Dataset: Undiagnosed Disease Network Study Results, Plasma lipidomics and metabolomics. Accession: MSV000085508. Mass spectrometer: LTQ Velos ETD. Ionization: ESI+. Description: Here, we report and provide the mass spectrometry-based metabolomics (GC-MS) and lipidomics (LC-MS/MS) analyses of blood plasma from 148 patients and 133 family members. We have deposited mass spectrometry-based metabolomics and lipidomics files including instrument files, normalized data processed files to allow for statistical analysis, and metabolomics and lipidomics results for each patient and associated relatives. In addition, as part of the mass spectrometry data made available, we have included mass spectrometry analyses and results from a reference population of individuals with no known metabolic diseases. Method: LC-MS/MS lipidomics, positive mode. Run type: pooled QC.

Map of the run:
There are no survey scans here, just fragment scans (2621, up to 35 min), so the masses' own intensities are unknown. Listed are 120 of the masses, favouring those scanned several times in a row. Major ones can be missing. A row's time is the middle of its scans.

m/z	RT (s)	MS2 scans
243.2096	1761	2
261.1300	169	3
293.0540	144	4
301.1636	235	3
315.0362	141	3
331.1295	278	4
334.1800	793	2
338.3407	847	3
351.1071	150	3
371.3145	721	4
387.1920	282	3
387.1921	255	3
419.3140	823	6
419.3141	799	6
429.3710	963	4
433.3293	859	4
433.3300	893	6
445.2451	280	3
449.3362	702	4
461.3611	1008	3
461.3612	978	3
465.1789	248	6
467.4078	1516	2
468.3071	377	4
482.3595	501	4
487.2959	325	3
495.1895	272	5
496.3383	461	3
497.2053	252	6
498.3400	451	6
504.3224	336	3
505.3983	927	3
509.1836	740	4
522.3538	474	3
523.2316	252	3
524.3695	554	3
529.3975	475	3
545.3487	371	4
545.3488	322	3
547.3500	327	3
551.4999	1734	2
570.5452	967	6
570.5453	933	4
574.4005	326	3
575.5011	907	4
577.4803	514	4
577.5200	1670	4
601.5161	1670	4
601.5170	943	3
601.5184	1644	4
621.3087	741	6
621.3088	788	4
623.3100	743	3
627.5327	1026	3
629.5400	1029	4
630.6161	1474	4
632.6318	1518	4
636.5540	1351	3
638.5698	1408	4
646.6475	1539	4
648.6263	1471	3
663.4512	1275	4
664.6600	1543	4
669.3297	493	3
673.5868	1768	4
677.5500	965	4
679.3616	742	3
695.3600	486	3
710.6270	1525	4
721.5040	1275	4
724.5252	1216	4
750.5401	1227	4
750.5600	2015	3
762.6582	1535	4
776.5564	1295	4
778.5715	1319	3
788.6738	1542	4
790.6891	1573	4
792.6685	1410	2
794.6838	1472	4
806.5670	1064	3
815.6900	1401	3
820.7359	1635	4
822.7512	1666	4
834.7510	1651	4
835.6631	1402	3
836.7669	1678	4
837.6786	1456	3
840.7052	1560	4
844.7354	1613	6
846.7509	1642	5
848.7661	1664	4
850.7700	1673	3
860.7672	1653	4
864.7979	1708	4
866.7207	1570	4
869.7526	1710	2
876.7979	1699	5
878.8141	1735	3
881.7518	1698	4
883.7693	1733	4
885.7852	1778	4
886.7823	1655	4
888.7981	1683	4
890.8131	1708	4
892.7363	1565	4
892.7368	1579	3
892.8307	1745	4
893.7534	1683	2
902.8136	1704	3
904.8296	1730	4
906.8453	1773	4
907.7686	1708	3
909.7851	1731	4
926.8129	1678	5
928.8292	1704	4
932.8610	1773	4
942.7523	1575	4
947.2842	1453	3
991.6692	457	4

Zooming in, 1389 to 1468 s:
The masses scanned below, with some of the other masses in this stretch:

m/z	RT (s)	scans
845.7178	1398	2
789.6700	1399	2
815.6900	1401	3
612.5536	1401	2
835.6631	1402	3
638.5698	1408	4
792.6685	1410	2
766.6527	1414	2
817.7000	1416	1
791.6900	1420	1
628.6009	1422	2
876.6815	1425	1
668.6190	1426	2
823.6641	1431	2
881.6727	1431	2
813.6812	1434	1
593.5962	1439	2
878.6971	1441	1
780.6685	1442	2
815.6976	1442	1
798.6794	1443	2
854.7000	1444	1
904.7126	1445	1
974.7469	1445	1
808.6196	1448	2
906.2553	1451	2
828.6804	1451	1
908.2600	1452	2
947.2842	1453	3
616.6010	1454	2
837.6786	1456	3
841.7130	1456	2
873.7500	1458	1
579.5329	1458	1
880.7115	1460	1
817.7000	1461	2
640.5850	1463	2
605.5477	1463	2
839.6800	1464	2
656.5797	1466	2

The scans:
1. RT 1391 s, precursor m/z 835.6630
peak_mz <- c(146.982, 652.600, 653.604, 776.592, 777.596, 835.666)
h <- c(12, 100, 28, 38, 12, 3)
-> C47H93N2NaO6P+; most likely C47H93N2O6P as [M+Na]+. No structure assigned. Estimated probability 0.95. Likely class: Sphingolipids.
Assigned peaks: 146.982 C2H5NaO4P+; 776.592 C44H84NNaO6P+ loss of C3H9N; 835.666 precursor

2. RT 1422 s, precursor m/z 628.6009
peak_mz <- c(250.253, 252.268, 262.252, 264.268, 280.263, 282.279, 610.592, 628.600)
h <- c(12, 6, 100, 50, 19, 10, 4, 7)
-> Cer 42:3;O2, C42H79NO3, [M+H-H2O]+; ceramide by its class-specific fragments.
Assigned peaks: 250.253 C17H32N+; 252.268 C17H34N+; 262.252 C18H32N+; 264.268 C18H34N+; 280.263 C18H34NO+; 282.279 C18H36NO+; 628.600 precursor

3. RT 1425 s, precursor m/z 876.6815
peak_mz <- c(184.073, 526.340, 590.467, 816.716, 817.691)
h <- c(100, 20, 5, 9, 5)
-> [M+H]+ of PC O-44:6, C52H94NO7P (rule-based lipid annotation).
Assigned peaks: 184.073 C5H15NO4P+; 526.340 C29H51O6P+•; 590.467 C36H65NO3P+

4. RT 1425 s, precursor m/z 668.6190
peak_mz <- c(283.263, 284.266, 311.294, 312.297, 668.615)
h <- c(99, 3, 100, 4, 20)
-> Ion formula probably C41H82NO5+.
Assigned peaks: 283.263 C18H35O2+; 311.294 C20H39O2+; 668.615 precursor

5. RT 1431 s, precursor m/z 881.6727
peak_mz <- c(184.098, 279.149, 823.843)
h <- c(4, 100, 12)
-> Probably PC 42:5, C50H90NO8P, as [M+NH4]+. This scan alone may not settle the call. Estimated probability 0.87.

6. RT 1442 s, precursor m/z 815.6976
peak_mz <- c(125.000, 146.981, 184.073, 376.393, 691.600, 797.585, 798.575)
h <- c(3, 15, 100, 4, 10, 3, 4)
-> [M+H]+ of SM 42:1;O2, C47H95N2O6P. Estimated probability 0.97.
Assigned peaks: 184.073 C5H15NO4P+; 376.393 C26H50N+; 691.600 C40H84O6P+ loss of C7H12N2

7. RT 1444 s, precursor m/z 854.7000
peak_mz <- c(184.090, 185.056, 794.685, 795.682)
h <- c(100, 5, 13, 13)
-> Ion formula probably C50H97NO7P+. This scan alone may not settle the call.

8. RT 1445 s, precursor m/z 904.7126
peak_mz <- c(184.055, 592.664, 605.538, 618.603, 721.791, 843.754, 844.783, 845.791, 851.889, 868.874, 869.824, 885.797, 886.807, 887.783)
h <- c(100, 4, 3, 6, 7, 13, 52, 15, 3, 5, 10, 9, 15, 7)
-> Ion formula probably C54H99NO7P+. This scan alone may not settle the call. Some main peaks are unassigned, so the spectrum may be mixed.

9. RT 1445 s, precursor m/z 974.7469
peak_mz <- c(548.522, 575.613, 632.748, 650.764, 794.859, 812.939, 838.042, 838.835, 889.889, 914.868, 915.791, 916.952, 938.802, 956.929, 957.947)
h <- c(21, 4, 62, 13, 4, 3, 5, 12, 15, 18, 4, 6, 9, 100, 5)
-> Composition C54H104NO13+; not identified further. This scan alone may not settle the call.

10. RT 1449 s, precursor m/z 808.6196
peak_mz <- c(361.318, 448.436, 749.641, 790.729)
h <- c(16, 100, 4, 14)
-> Composition C47H87NO7P+; not identified further. This scan alone may not settle the call.

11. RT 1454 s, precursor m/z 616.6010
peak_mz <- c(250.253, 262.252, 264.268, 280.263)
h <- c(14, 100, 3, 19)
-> Composition C41H78NO2+; not identified further. Estimated probability 0.99. Likely class: Fatty Acyls.
Assigned peaks: 250.253 C17H32N+; 262.252 C18H32N+; 280.263 C18H34NO+

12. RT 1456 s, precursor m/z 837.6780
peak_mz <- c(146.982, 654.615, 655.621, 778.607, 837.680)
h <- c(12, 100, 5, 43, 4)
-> Probably SM 42:1;O2, C47H95N2O6P, as [M+Na]+. Estimated probability 0.83.
Assigned peaks: 146.982 C2H5NaO4P+; 778.607 C44H86NNaO6P+ loss of C3H9N; 837.680 precursor

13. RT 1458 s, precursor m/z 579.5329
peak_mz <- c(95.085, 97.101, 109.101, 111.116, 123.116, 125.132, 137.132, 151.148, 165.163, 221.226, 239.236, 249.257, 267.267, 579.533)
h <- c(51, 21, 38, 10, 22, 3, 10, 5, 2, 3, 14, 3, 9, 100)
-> Composition C37H71O4+; not identified further. Estimated probability 1.00. Likely class: Glycerolipids.
Assigned peaks: 95.085 C7H11+; 97.101 C7H13+; 109.101 C8H13+; 111.116 C8H15+; 123.116 C9H15+; 125.132 C9H17+; 137.132 C10H17+; 151.148 C11H19+; 165.163 C12H21+; 221.226 C16H29+; 239.236 C16H31O+; 249.257 C18H33+; 267.267 C18H35O+; 579.533 precursor

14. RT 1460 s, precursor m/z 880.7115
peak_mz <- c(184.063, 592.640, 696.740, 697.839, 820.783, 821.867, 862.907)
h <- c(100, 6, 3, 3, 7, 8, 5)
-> Ion formula probably C52H99NO7P+. This scan alone may not settle the call. Estimated probability 0.84.
Assigned peaks: 592.640 C40H82NO+

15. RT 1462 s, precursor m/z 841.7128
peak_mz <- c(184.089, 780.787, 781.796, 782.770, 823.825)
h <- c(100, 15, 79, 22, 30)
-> Ion formula probably C49H98N2O6P+. This scan alone may not settle the call. Some main peaks are unassigned, so the spectrum may be mixed.

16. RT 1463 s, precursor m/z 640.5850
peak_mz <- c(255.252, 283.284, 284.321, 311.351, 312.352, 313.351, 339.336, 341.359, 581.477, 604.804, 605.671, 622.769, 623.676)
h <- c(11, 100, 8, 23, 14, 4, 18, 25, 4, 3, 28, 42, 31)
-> Ion formula probably C39H78NO5+. Some main peaks are unassigned, so the spectrum may be mixed.

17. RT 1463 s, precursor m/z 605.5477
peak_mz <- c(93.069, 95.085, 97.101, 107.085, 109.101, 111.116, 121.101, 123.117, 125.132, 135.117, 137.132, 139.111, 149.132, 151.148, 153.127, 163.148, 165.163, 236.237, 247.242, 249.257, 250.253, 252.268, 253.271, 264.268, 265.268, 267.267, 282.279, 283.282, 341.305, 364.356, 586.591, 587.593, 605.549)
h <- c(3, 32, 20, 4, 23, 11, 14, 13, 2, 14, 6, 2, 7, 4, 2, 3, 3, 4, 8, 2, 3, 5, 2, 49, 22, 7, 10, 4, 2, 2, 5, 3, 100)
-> Ion formula probably C39H73O4+. Estimated probability 0.84. Likely class: Glycerolipids. This scan alone may not settle the call.
Assigned peaks: 93.069 C7H9+; 95.085 C7H11+; 97.101 C7H13+; 107.085 C8H11+; 109.101 C8H13+; 111.116 C8H15+; 121.101 C9H13+; 123.117 C9H15+; 125.132 C9H17+; 135.117 C10H15+; 137.132 C10H17+; 149.132 C11H17+; 151.148 C11H19+; 163.148 C12H19+; 165.163 C12H21+; 247.242 C18H31+; 249.257 C18H33+; 267.267 C18H35O+; 605.549 precursor

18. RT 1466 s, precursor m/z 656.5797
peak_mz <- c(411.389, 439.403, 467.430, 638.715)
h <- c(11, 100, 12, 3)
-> Composition C39H78NO6+; not identified further. This scan alone may not settle the call.

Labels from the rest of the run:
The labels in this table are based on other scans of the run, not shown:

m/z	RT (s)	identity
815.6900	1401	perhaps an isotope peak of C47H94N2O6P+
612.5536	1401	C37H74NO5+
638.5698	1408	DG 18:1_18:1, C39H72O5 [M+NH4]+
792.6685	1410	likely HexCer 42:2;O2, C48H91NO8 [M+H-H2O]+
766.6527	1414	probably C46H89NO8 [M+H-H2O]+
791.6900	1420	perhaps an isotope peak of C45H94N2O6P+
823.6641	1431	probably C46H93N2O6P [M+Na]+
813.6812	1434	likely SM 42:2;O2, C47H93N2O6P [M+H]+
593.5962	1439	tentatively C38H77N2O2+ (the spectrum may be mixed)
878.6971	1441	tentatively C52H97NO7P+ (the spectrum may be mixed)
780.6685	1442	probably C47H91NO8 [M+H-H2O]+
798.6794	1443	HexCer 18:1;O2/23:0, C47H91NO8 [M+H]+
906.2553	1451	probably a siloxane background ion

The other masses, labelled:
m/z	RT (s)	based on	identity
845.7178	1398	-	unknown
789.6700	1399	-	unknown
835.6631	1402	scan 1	probably C47H93N2O6P [M+Na]+
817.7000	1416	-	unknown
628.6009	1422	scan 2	Cer 42:3;O2, C42H79NO3 [M+H-H2O]+
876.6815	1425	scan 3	PC O-44:6, C52H94NO7P [M+H]+
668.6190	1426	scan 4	tentatively C41H82NO5+
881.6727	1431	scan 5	likely PC 42:5, C50H90NO8P [M+NH4]+
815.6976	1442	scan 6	SM 42:1;O2, C47H95N2O6P [M+H]+
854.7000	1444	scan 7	tentatively C50H97NO7P+
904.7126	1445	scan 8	tentatively C54H99NO7P+ (the spectrum may be mixed)
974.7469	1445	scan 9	probably C54H104NO13+
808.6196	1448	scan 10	probably C47H87NO7P+
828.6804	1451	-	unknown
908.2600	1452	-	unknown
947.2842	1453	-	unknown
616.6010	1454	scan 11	C41H78NO2+
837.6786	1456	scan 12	likely SM 42:1;O2, C47H95N2O6P [M+Na]+
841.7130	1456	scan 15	tentatively C49H98N2O6P+ (the spectrum may be mixed)
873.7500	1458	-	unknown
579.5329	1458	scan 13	C37H71O4+
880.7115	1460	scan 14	tentatively C52H99NO7P+
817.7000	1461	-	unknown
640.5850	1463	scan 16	tentatively C39H78NO5+ (the spectrum may be mixed)
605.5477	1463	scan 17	tentatively C39H73O4+
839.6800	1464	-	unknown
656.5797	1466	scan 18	probably C39H78NO6+